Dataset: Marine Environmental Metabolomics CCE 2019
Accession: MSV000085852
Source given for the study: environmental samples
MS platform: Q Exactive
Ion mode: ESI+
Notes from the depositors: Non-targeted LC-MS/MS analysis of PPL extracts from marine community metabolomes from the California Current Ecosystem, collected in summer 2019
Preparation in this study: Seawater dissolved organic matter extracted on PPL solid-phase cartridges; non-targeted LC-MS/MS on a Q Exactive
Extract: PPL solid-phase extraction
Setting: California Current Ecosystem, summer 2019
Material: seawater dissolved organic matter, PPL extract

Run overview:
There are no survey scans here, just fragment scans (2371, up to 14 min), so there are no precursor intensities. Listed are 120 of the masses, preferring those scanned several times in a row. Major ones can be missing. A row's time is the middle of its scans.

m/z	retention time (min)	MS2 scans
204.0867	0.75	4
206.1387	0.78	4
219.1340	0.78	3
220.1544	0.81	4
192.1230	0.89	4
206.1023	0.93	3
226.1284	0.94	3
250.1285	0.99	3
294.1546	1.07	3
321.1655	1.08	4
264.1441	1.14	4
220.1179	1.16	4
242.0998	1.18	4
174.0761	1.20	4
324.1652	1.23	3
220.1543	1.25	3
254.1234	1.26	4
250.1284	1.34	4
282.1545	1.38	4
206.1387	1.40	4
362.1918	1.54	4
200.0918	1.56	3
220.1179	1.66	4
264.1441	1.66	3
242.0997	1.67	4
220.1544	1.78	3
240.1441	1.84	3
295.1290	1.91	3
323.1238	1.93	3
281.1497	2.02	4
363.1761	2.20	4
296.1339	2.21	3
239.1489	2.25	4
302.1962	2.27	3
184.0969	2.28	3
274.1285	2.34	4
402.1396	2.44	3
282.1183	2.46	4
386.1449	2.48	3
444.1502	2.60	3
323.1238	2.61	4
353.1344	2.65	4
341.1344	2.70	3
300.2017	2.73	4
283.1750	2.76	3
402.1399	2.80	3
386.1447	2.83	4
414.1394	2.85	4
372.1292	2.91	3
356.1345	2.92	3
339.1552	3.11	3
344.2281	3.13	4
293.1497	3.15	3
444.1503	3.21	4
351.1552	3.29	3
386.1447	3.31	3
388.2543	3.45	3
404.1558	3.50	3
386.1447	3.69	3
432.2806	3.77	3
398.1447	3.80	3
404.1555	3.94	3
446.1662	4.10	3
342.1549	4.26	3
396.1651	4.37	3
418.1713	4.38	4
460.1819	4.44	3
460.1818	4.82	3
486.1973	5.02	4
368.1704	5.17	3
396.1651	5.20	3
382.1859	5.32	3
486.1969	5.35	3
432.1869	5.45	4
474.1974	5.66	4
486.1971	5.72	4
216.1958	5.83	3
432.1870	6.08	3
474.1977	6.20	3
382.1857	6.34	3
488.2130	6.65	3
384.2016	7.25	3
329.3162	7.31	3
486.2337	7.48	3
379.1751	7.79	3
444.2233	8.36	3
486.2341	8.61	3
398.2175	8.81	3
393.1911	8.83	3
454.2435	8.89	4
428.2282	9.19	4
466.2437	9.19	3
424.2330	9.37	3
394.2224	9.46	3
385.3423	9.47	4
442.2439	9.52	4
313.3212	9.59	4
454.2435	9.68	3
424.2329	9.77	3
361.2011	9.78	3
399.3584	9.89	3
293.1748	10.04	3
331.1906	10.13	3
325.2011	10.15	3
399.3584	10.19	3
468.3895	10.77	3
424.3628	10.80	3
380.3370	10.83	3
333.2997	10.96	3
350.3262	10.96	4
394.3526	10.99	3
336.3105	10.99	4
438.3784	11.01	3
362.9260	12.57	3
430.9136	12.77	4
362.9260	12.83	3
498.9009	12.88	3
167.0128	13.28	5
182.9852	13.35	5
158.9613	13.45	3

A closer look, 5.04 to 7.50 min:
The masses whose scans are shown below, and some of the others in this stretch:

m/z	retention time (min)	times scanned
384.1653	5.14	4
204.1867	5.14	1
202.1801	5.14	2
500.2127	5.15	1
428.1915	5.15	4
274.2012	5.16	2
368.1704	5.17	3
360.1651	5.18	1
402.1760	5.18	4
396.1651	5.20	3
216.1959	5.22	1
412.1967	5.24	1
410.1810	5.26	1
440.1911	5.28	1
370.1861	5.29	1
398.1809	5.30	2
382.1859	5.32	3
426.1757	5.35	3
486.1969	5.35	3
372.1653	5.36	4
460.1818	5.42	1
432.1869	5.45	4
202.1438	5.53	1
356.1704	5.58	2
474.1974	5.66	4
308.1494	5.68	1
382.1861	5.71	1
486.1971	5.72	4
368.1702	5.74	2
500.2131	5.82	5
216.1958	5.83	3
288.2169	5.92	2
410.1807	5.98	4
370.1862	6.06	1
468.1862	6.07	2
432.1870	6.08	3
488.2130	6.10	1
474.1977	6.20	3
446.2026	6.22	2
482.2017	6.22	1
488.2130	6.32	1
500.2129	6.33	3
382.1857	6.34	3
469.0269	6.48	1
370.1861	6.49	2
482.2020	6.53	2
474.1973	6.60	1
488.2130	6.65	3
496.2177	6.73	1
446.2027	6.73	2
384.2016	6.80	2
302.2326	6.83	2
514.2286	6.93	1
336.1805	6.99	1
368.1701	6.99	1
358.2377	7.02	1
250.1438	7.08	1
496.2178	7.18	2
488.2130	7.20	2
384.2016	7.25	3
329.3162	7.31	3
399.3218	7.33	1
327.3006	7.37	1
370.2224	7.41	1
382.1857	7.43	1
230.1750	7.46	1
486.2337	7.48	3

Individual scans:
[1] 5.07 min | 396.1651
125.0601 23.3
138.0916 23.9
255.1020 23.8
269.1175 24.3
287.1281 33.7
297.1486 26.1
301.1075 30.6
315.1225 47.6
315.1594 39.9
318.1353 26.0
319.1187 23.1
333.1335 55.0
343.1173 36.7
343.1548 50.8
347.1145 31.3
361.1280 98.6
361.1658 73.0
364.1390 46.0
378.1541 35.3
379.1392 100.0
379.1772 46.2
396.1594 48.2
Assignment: Ion formula C19H26NO8+; adduct and structure open. Confidence 0.99.
Annotated peaks: 379.1392: C19H23O8+ (NH3 lost); 378.1541: C19H24NO7+ (H2O lost); 364.1390: C18H22NO7+ (CH4O lost); 361.1280: C19H21O7+ (H2O + NH3 lost); 347.1145: C18H19O7+; 343.1173: C19H19O6+ (2 H2O + NH3 lost); 333.1335: C18H21O6+ (CH5NO2 lost); 319.1187: C17H19O6+ (C2H7NO2 lost); 318.1353: C17H20NO5+ (C2H6O3 lost); 315.1225: C18H19O5+; 301.1075: C17H17O5+; 287.1281: C17H19O4+; 269.1175: C17H17O3+; 255.1020: C16H15O3+; 125.0601: C7H9O2+

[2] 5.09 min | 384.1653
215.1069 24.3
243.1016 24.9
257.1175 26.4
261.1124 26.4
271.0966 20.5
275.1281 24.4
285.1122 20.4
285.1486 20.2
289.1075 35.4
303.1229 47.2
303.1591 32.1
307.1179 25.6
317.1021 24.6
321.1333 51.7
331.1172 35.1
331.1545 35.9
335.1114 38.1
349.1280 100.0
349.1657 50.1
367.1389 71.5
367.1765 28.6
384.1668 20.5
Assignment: Ion formula C18H26NO8+; adduct and structure open. Confidence 1.00.
Annotated peaks: 384.1668: precursor; 367.1389: C18H23O8+ (NH3 lost); 349.1280: C18H21O7+ (H2O + NH3 lost); 331.1172: C18H19O6+ (2 H2O + NH3 lost); 321.1333: C17H21O6+ (CH5NO2 lost); 317.1021: C17H17O6+; 307.1179: C16H19O6+ (C2H7NO2 lost); 303.1229: C17H19O5+; 289.1075: C16H17O5+; 285.1122: C17H17O4+; 275.1281: C16H19O4+; 271.0966: C16H15O4+; 261.1124: C15H17O4+; 257.1175: C16H17O3+; 243.1016: C15H15O3+; 215.1069: C14H15O2+

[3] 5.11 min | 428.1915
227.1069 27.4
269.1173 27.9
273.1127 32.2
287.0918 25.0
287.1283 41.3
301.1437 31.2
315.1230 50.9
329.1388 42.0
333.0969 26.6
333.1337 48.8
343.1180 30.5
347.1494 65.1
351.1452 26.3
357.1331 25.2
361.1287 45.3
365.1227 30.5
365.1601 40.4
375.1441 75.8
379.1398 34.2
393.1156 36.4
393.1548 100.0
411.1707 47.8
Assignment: Likely formula C20H26O9 ([M+NH4]+, ion C20H30NO9+). Confidence 0.98.
Annotated peaks: 393.1548: C20H25O8+ (H2O + NH3 lost); 379.1398: C19H23O8+; 375.1441: C20H23O7+ (2 H2O + NH3 lost); 365.1601: C19H25O7+ (CH5NO2 lost); 365.1227: C18H21O8+; 361.1287: C19H21O7+; 357.1331: C20H21O6+; 351.1452: C18H23O7+ (C2H7NO2 lost); 347.1494: C19H23O6+; 343.1180: C19H19O6+; 333.1337: C18H21O6+; 333.0969: C17H17O7+; 329.1388: C19H21O5+; 315.1230: C18H19O5+; 301.1437: C18H21O4+; 287.1283: C17H19O4+; 269.1173: C17H17O3+; 227.1069: C15H15O2+

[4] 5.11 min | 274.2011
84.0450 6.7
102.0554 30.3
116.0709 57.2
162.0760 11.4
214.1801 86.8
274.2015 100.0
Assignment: Likely formula C14H27NO4 ([M+H]+, ion C14H28NO4+). Confidence 0.99.
Annotated peaks: 274.2015: precursor; 214.1801: C12H24NO2+ (C2H4O2 lost); 162.0760: C6H12NO4+; 116.0709: C5H10NO2+; 102.0554: C4H8NO2+; 84.0450: C4H6NO+
Ranked candidates for C14H27NO4 [M+H]+: 3-[2-carboxyethyl(octyl)amino]propanoic acid, CCCCCCCCN(CCC(=O)O)CCC(=O)O: 0.36; 3-[2-carboxyethyl(2-ethylhexyl)amino]propanoic acid, CCCCC(CC)CN(CCC(=O)O)CCC(=O)O: 0.18; not listed: 0.46

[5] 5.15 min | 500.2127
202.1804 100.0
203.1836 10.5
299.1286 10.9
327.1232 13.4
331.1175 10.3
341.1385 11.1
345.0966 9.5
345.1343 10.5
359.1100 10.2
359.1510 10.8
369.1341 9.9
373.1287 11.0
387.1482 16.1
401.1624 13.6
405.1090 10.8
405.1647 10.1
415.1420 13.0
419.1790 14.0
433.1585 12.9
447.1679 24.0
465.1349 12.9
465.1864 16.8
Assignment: Ion formula C23H34NO11+; adduct and structure open. Confidence 0.99.
Annotated peaks: 447.1679: C23H27O9+ (2 H2O + NH3 lost); 433.1585: C18H27NO11+•; 419.1790: C18H29NO10+•; 405.1647: C17H27NO10+•; 373.1287: C20H21O7+; 369.1341: C21H21O6+; 359.1510: C20H23O6+; 341.1385: C20H21O5+; 202.1804: C11H24NO2+

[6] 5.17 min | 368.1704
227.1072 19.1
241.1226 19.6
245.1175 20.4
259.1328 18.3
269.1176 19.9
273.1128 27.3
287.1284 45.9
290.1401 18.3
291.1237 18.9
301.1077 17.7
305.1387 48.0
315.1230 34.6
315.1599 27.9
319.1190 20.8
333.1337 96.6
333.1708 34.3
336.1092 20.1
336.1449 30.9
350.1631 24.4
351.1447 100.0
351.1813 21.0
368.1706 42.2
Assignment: Ion formula C18H26NO7+; adduct and structure open. Confidence 1.00.
Annotated peaks: 368.1706: precursor; 351.1447: C18H23O7+ (NH3 lost); 336.1449: C17H22NO6+ (CH4O lost); 333.1337: C18H21O6+ (H2O + NH3 lost); 319.1190: C17H19O6+; 315.1230: C18H19O5+ (2 H2O + NH3 lost); 305.1387: C17H21O5+ (CH5NO2 lost); 301.1077: C17H17O5+; 291.1237: C16H19O5+ (C2H7NO2 lost); 290.1401: C16H20NO4+ (C2H6O3 lost); 287.1284: C17H19O4+; 273.1128: C16H17O4+; 269.1176: C17H17O3+; 259.1328: C16H19O3+; 245.1175: C15H17O3+; 241.1226: C16H17O2+; 227.1072: C15H15O2+

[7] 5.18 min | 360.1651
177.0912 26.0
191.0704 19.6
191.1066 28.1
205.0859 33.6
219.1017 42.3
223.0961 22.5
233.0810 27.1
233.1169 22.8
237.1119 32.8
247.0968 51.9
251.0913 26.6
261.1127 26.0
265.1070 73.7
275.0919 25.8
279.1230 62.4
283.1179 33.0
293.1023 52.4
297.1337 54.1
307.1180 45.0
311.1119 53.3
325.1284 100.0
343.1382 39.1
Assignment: Likely formula C16H22O8 ([M+NH4]+, ion C16H26NO8+). Confidence 0.98.
Annotated peaks: 343.1382: C16H23O8+ (NH3 lost); 325.1284: C16H21O7+ (H2O + NH3 lost); 311.1119: C15H19O7+; 307.1180: C16H19O6+ (2 H2O + NH3 lost); 297.1337: C15H21O6+ (CH5NO2 lost); 293.1023: C15H17O6+; 283.1179: C14H19O6+ (C2H7NO2 lost); 279.1230: C15H19O5+; 275.0919: C15H15O5+; 265.1070: C14H17O5+; 261.1127: C15H17O4+; 251.0913: C13H15O5+; 247.0968: C14H15O4+; 237.1119: C13H17O4+; 233.1169: C14H17O3+; 233.0810: C13H13O4+; 223.0961: C12H15O4+; 219.1017: C13H15O3+; 191.1066: C12H15O2+; 191.0704: C11H11O3+; 177.0912: C11H13O2+

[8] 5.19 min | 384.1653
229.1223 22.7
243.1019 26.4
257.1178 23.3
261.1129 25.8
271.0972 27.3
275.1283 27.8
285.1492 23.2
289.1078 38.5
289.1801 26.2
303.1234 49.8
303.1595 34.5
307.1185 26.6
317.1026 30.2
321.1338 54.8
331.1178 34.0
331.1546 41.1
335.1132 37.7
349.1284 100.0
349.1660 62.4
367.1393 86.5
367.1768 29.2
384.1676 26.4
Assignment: Likely formula C18H22O8 ([M+NH4]+, ion C18H26NO8+). Confidence 0.98.
Annotated peaks: 384.1676: precursor; 367.1393: C18H23O8+ (NH3 lost); 349.1284: C18H21O7+ (H2O + NH3 lost); 335.1132: C17H19O7+; 331.1178: C18H19O6+ (2 H2O + NH3 lost); 321.1338: C17H21O6+ (CH5NO2 lost); 317.1026: C17H17O6+; 307.1185: C16H19O6+ (C2H7NO2 lost); 303.1234: C17H19O5+; 289.1078: C16H17O5+; 275.1283: C16H19O4+; 271.0972: C16H15O4+; 261.1129: C15H17O4+; 257.1178: C16H17O3+; 243.1019: C15H15O3+; 229.1223: C15H17O2+

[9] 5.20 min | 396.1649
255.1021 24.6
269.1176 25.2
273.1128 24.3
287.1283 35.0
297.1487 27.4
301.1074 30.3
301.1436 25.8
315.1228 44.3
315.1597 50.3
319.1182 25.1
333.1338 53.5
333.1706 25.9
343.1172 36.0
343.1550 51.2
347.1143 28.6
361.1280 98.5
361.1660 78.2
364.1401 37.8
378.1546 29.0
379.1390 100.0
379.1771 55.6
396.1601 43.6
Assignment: Ion formula C19H26NO8+; adduct and structure open. Confidence 0.98.
Annotated peaks: 379.1390: C19H23O8+ (NH3 lost); 378.1546: C19H24NO7+ (H2O lost); 364.1401: C18H22NO7+ (CH4O lost); 361.1280: C19H21O7+ (H2O + NH3 lost); 347.1143: C18H19O7+; 343.1172: C19H19O6+ (2 H2O + NH3 lost); 333.1338: C18H21O6+ (CH5NO2 lost); 319.1182: C17H19O6+ (C2H7NO2 lost); 315.1228: C18H19O5+; 301.1436: C18H21O4+ (CH5NO4 lost); 301.1074: C17H17O5+; 287.1283: C17H19O4+; 273.1128: C16H17O4+; 269.1176: C17H17O3+; 255.1021: C16H15O3+

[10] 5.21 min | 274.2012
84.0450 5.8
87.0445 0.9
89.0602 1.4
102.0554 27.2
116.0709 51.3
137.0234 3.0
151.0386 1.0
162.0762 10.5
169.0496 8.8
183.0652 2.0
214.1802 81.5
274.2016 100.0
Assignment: Likely formula C14H27NO4 ([M+H]+, ion C14H28NO4+). Confidence 0.99.
Annotated peaks: 274.2016: precursor; 214.1802: C12H24NO2+ (C2H4O2 lost); 162.0762: C6H12NO4+; 116.0709: C5H10NO2+; 102.0554: C4H8NO2+; 84.0450: C4H6NO+
Ranked candidates for C14H27NO4 [M+H]+: 3-[2-carboxyethyl(octyl)amino]propanoic acid, CCCCCCCCN(CCC(=O)O)CCC(=O)O: 0.36; 3-[2-carboxyethyl(2-ethylhexyl)amino]propanoic acid, CCCCC(CC)CN(CCC(=O)O)CCC(=O)O: 0.18; not listed: 0.46

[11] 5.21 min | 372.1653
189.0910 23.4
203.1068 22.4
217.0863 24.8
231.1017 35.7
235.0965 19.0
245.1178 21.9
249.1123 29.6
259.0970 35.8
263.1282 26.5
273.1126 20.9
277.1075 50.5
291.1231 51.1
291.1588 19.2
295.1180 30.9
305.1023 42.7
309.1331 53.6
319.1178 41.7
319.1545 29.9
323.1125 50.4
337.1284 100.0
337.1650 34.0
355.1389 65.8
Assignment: Likely formula C17H22O8 ([M+NH4]+, ion C17H26NO8+). Confidence 0.99.
Annotated peaks: 355.1389: C17H23O8+ (NH3 lost); 337.1284: C17H21O7+ (H2O + NH3 lost); 323.1125: C16H19O7+; 319.1178: C17H19O6+ (2 H2O + NH3 lost); 309.1331: C16H21O6+ (CH5NO2 lost); 305.1023: C16H17O6+; 295.1180: C15H19O6+ (C2H7NO2 lost); 291.1231: C16H19O5+; 277.1075: C15H17O5+; 273.1126: C16H17O4+; 263.1282: C15H19O4+; 259.0970: C15H15O4+; 249.1123: C14H17O4+; 245.1178: C15H17O3+; 235.0965: C13H15O4+; 231.1017: C14H15O3+; 203.1068: C13H15O2+; 189.0910: C12H13O2+

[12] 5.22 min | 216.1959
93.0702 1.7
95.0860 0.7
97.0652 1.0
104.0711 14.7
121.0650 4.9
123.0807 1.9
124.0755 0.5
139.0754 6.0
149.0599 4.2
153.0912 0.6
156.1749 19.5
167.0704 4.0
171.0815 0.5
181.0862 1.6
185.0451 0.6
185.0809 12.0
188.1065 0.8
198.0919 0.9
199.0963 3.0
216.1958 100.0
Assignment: Likely formula C12H25NO2 ([M+H]+, ion C12H26NO2+). Confidence 0.95.
Annotated peaks: 216.1958: precursor; 156.1749: C10H22N+ (C2H4O2 lost); 104.0711: C4H10NO2+; 97.0652: C6H9O+; 93.0702: C7H9+

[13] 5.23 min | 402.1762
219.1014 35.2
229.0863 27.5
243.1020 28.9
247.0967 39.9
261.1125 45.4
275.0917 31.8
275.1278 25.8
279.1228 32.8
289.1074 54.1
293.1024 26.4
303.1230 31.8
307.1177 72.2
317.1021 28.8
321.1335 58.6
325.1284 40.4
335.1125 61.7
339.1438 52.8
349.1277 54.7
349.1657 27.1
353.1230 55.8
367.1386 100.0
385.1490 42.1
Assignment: Likely formula C18H24O9 ([M+NH4]+, ion C18H28NO9+). Confidence 0.97.
Annotated peaks: 385.1490: C18H25O9+ (NH3 lost); 367.1386: C18H23O8+ (H2O + NH3 lost); 353.1230: C17H21O8+; 349.1277: C18H21O7+ (2 H2O + NH3 lost); 339.1438: C17H23O7+ (CH5NO2 lost); 335.1125: C17H19O7+; 325.1284: C16H21O7+ (C2H7NO2 lost); 321.1335: C17H21O6+; 317.1021: C17H17O6+; 307.1177: C16H19O6+; 303.1230: C17H19O5+; 293.1024: C15H17O6+; 289.1074: C16H17O5+; 279.1228: C15H19O5+; 275.1278: C16H19O4+; 275.0917: C15H15O5+; 261.1125: C15H17O4+; 243.1020: C15H15O3+; 219.1014: C13H15O3+

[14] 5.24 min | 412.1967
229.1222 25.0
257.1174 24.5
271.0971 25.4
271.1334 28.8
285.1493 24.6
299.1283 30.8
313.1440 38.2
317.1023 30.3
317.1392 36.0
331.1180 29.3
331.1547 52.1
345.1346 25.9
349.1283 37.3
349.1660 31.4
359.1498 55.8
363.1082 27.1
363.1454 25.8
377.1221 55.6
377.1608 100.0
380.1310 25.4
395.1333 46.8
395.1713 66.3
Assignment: Likely formula C20H26O8 ([M+NH4]+, ion C20H30NO8+). Confidence 0.96.
Annotated peaks: 395.1713: C20H27O8+ (NH3 lost); 377.1608: C20H25O7+ (H2O + NH3 lost); 363.1454: C19H23O7+; 359.1498: C20H23O6+ (2 H2O + NH3 lost); 349.1660: C19H25O6+ (CH5NO2 lost); 349.1283: C18H21O7+; 345.1346: C19H21O6+; 331.1547: C19H23O5+; 331.1180: C18H19O6+; 317.1392: C18H21O5+; 317.1023: C17H17O6+; 313.1440: C19H21O4+; 299.1283: C18H19O4+; 285.1493: C18H21O3+; 271.1334: C17H19O3+; 229.1222: C15H17O2+

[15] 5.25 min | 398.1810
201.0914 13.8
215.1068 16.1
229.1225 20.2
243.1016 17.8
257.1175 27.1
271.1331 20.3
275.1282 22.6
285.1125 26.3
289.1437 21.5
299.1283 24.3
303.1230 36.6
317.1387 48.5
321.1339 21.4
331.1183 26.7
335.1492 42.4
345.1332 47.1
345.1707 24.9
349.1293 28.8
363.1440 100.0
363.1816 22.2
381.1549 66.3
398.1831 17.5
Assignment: Likely formula C19H24O8 ([M+NH4]+, ion C19H28NO8+). Confidence 0.98.
Annotated peaks: 398.1831: precursor; 381.1549: C19H25O8+ (NH3 lost); 363.1440: C19H23O7+ (H2O + NH3 lost); 349.1293: C18H21O7+; 345.1332: C19H21O6+ (2 H2O + NH3 lost); 335.1492: C18H23O6+ (CH5NO2 lost); 331.1183: C18H19O6+; 321.1339: C17H21O6+ (C2H7NO2 lost); 317.1387: C18H21O5+; 303.1230: C17H19O5+; 299.1283: C18H19O4+; 289.1437: C17H21O4+; 285.1125: C17H17O4+; 275.1282: C16H19O4+; 271.1331: C17H19O3+; 257.1175: C16H17O3+; 229.1225: C15H17O2+; 215.1068: C14H15O2+; 201.0914: C13H13O2+

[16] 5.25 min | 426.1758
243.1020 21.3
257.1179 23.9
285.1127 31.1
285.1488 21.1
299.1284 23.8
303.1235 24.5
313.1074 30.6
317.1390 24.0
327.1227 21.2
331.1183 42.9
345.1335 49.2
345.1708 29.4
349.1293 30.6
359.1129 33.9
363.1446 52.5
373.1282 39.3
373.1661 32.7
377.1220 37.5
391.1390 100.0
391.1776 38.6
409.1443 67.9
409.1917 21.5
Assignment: Likely formula C20H24O9 ([M+NH4]+, ion C20H28NO9+). Confidence 0.99.
Annotated peaks: 391.1390: C20H23O8+ (H2O + NH3 lost); 373.1282: C20H21O7+ (2 H2O + NH3 lost); 363.1446: C19H23O7+ (CH5NO2 lost); 359.1129: C19H19O7+; 349.1293: C18H21O7+ (C2H7NO2 lost); 345.1335: C19H21O6+; 331.1183: C18H19O6+; 327.1227: C19H19O5+; 317.1390: C18H21O5+; 313.1074: C18H17O5+; 303.1235: C17H19O5+; 299.1284: C18H19O4+; 285.1488: C18H21O3+; 285.1127: C17H17O4+; 257.1179: C16H17O3+; 243.1020: C15H15O3+

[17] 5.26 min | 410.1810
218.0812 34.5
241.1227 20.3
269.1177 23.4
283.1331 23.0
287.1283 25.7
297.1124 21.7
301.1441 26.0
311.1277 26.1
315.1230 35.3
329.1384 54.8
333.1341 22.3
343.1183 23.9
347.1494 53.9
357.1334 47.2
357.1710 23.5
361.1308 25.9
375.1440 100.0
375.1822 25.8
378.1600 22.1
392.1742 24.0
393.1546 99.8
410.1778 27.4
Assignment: Ion formula C20H28NO8+; adduct and structure open. Confidence 1.00.
Annotated peaks: 410.1778: precursor; 393.1546: C20H25O8+ (NH3 lost); 375.1440: C20H23O7+ (H2O + NH3 lost); 357.1334: C20H21O6+ (2 H2O + NH3 lost); 347.1494: C19H23O6+ (CH5NO2 lost); 343.1183: C19H19O6+; 333.1341: C18H21O6+ (C2H7NO2 lost); 329.1384: C19H21O5+; 315.1230: C18H19O5+; 311.1277: C19H19O4+; 301.1441: C18H21O4+; 297.1124: C18H17O4+; 287.1283: C17H19O4+; 283.1331: C18H19O3+; 269.1177: C17H17O3+; 241.1227: C16H17O2+; 218.0812: C12H12NO3+

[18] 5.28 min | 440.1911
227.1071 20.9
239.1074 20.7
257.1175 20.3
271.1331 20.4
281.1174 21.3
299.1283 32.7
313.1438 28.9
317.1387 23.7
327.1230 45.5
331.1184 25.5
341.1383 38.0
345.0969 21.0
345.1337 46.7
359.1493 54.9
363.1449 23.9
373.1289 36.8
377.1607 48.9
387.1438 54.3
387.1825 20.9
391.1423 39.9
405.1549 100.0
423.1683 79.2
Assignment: Likely formula C21H26O9 ([M+NH4]+, ion C21H30NO9+). Confidence 0.95.
Annotated peaks: 405.1549: C21H25O8+ (H2O + NH3 lost); 387.1438: C21H23O7+ (2 H2O + NH3 lost); 377.1607: C20H25O7+ (CH5NO2 lost); 373.1289: C20H21O7+; 363.1449: C19H23O7+ (C2H7NO2 lost); 359.1493: C20H23O6+; 345.1337: C19H21O6+; 345.0969: C18H17O7+; 341.1383: C20H21O5+; 331.1184: C18H19O6+; 327.1230: C19H19O5+; 317.1387: C18H21O5+; 313.1438: C19H21O4+; 299.1283: C18H19O4+; 281.1174: C18H17O3+; 271.1331: C17H19O3+; 257.1175: C16H17O3+; 239.1074: C16H15O2+; 227.1071: C15H15O2+

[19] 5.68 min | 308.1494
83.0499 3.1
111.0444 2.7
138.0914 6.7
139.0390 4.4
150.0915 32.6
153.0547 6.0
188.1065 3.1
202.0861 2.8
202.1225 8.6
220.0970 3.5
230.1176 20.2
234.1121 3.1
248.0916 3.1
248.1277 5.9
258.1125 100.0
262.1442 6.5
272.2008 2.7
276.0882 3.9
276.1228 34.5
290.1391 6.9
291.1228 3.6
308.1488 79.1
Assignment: Ion formula C16H22NO5+; adduct and structure open. Confidence 1.00.
Annotated peaks: 308.1488: precursor; 290.1391: C16H20NO4+ (H2O lost); 276.1228: C15H18NO4+ (CH4O lost); 262.1442: C15H20NO3+ (CH2O2 lost); 258.1125: C15H16NO3+; 248.1277: C14H18NO3+ (C2H4O2 lost); 230.1176: C14H16NO2+ (C2H6O3 lost); 202.1225: C13H16NO+; 153.0547: C8H9O3+; 150.0915: C9H12NO+; 139.0390: C7H7O3+; 138.0914: C8H12NO+

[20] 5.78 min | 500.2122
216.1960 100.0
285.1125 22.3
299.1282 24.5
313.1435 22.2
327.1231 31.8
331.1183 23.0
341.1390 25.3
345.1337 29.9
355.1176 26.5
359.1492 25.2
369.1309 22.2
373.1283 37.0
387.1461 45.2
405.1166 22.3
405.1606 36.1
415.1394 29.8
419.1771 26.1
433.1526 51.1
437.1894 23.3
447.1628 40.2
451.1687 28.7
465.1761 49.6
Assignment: Ion formula C23H34NO11+; adduct and structure open. Confidence 1.00.
Annotated peaks: 465.1761: C23H29O10+ (H2O + NH3 lost); 437.1894: C18H31NO11+•; 415.1394: C22H23O8+; 387.1461: C21H23O7+; 373.1283: C20H21O7+; 359.1492: C20H23O6+; 355.1176: C20H19O6+; 341.1390: C20H21O5+; 216.1960: C12H26NO2+

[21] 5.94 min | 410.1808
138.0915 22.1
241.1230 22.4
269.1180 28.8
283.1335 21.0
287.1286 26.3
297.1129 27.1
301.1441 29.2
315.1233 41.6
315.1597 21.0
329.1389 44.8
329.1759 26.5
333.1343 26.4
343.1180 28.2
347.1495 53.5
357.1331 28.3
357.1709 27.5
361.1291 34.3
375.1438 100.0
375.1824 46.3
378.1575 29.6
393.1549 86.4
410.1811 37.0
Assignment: Ion formula C20H28NO8+; adduct and structure open. Confidence 1.00.
Annotated peaks: 410.1811: precursor; 393.1549: C20H25O8+ (NH3 lost); 375.1438: C20H23O7+ (H2O + NH3 lost); 361.1291: C19H21O7+; 357.1331: C20H21O6+ (2 H2O + NH3 lost); 347.1495: C19H23O6+ (CH5NO2 lost); 343.1180: C19H19O6+; 333.1343: C18H21O6+ (C2H7NO2 lost); 329.1389: C19H21O5+; 315.1597: C19H23O4+ (CH5NO4 lost); 315.1233: C18H19O5+; 301.1441: C18H21O4+; 297.1129: C18H17O4+; 287.1286: C17H19O4+; 283.1335: C18H19O3+; 269.1180: C17H17O3+; 241.1230: C16H17O2+

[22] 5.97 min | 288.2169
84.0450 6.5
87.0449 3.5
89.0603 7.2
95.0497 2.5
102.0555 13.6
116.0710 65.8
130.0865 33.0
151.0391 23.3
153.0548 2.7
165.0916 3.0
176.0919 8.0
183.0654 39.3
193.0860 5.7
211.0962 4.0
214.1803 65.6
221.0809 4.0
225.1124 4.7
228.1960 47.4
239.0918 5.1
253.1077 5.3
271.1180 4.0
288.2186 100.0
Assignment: Ion formula C15H30NO4+; adduct and structure open. Confidence 1.00.
Annotated peaks: 288.2186: precursor; 228.1960: C13H26NO2+ (C2H4O2 lost); 214.1803: C12H24NO2+ (C3H6O2 lost); 176.0919: C7H14NO4+; 153.0548: C8H9O3+; 130.0865: C6H12NO2+; 116.0710: C5H10NO2+; 102.0555: C4H8NO2+; 87.0449: C4H7O2+; 84.0450: C4H6NO+

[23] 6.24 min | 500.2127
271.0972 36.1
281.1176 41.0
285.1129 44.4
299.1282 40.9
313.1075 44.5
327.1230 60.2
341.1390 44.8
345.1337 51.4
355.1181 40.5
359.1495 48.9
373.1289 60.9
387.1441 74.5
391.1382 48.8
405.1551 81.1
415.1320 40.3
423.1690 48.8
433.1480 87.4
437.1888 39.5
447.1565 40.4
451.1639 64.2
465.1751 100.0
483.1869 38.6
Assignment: Ion formula C23H34NO11+; adduct and structure open. Confidence 0.99.
Annotated peaks: 483.1869: C23H31O11+ (NH3 lost); 465.1751: C23H29O10+ (H2O + NH3 lost); 437.1888: C18H31NO11+•; 405.1551: C21H25O8+; 391.1382: C20H23O8+; 387.1441: C21H23O7+; 373.1289: C20H21O7+; 359.1495: C20H23O6+; 355.1181: C20H19O6+; 341.1390: C20H21O5+; 271.0972: C16H15O4+

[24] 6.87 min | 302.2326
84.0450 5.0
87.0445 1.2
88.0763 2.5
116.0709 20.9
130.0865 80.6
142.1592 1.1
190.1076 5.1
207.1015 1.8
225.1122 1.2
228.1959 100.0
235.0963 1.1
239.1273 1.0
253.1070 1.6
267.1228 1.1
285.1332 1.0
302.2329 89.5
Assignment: Ion formula C16H32NO4+; adduct and structure open. Confidence 1.00.
Annotated peaks: 302.2329: precursor; 228.1959: C13H26NO2+ (C3H6O2 lost); 190.1076: C8H16NO4+; 130.0865: C6H12NO2+; 116.0709: C5H10NO2+; 84.0450: C4H6NO+

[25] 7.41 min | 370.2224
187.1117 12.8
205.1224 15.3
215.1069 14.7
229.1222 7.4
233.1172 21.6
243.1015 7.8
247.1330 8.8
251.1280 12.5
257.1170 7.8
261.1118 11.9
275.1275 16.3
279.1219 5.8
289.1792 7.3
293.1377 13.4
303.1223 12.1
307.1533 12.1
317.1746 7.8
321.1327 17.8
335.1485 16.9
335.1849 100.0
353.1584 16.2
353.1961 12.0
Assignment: Likely formula C19H28O6 ([M+NH4]+, ion C19H32NO6+). Confidence 0.97.
Annotated peaks: 353.1961: C19H29O6+ (NH3 lost); 335.1849: C19H27O5+ (H2O + NH3 lost); 317.1746: C19H25O4+ (2 H2O + NH3 lost); 289.1792: C18H25O3+; 275.1275: C16H19O4+; 257.1170: C16H17O3+; 251.1280: C14H19O4+; 205.1224: C13H17O2+; 187.1117: C13H15O+

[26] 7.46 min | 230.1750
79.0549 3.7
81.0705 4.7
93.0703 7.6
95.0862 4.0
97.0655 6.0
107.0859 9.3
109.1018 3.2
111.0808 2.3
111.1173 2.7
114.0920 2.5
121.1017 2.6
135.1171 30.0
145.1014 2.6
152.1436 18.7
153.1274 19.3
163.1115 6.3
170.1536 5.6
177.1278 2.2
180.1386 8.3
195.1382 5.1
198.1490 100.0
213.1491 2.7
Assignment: Likely formula C12H23NO3 ([M+H]+, ion C12H24NO3+). Confidence 1.00.
Annotated peaks: 198.1490: C11H20NO2+ (CH4O lost); 195.1382: C12H19O2+ (H2O + NH3 lost); 180.1386: C11H18NO+; 170.1536: C10H20NO+ (C2H4O2 lost); 163.1115: C11H15O+; 153.1274: C10H17O+ (C2H7NO2 lost); 152.1436: C10H18N+ (C2H6O3 lost); 135.1171: C10H15+; 107.0859: C8H11+; 97.0655: C6H9O+; 93.0703: C7H9+; 81.0705: C6H9+

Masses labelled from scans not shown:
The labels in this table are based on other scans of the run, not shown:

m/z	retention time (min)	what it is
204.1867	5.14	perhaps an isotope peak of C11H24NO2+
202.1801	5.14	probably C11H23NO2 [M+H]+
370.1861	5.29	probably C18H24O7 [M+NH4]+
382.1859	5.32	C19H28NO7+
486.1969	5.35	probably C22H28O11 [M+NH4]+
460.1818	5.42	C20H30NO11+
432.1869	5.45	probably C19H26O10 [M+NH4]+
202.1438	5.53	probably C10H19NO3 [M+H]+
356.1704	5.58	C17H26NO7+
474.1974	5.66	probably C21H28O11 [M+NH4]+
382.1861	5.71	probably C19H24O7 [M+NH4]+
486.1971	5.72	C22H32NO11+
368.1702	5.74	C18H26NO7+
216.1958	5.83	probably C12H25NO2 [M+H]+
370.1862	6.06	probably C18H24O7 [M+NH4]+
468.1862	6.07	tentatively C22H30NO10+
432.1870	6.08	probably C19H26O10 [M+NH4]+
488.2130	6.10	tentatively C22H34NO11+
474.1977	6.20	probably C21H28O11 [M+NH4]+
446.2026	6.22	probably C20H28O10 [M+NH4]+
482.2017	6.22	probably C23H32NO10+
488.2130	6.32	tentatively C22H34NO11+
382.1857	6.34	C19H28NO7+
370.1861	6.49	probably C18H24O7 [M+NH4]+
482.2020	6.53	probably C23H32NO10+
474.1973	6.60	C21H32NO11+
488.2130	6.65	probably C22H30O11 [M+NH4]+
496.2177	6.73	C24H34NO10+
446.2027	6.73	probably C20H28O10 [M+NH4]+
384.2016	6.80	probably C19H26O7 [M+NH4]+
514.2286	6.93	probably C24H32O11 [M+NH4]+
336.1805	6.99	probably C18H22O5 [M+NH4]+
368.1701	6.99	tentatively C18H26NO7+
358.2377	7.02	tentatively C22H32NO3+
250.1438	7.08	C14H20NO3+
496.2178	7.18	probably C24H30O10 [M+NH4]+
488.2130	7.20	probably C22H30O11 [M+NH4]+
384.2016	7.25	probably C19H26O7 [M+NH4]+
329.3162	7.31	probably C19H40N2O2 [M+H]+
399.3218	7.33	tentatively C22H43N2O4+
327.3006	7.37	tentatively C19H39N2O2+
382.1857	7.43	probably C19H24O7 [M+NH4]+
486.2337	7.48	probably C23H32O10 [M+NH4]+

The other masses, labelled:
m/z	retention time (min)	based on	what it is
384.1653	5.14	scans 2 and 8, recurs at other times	probably C18H22O8 [M+NH4]+ (perhaps background, or a peak's tail)
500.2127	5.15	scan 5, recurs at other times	C23H34NO11+ (perhaps background, or a peak's tail)
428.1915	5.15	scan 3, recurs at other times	probably C20H26O9 [M+NH4]+ (perhaps background, or a peak's tail)
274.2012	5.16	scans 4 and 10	probably C14H27NO4 [M+H]+
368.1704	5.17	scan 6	C18H26NO7+
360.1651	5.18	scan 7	probably C16H22O8 [M+NH4]+
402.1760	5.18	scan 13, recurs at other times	probably C18H24O9 [M+NH4]+ (perhaps background, or a peak's tail)
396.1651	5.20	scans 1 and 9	C19H26NO8+
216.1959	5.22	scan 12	probably C12H25NO2 [M+H]+
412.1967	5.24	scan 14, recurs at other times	probably C20H26O8 [M+NH4]+ (perhaps background, or a peak's tail)
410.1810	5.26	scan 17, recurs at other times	C20H28NO8+ (perhaps background, or a peak's tail)
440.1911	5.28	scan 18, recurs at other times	probably C21H26O9 [M+NH4]+ (perhaps background, or a peak's tail)
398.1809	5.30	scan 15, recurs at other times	probably C19H24O8 [M+NH4]+ (perhaps background, or a peak's tail)
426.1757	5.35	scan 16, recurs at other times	probably C20H24O9 [M+NH4]+ (perhaps background, or a peak's tail)
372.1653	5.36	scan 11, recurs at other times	probably C17H22O8 [M+NH4]+ (perhaps background, or a peak's tail)
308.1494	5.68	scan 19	C16H22NO5+
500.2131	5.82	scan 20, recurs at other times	C23H34NO11+ (perhaps background, or a peak's tail)
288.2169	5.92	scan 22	C15H30NO4+
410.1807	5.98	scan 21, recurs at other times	C20H28NO8+ (perhaps background, or a peak's tail)
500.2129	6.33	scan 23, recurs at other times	C23H34NO11+ (perhaps background, or a peak's tail)
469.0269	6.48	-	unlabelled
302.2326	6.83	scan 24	C16H32NO4+
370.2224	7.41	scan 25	probably C19H28O6 [M+NH4]+
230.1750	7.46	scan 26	probably C12H23NO3 [M+H]+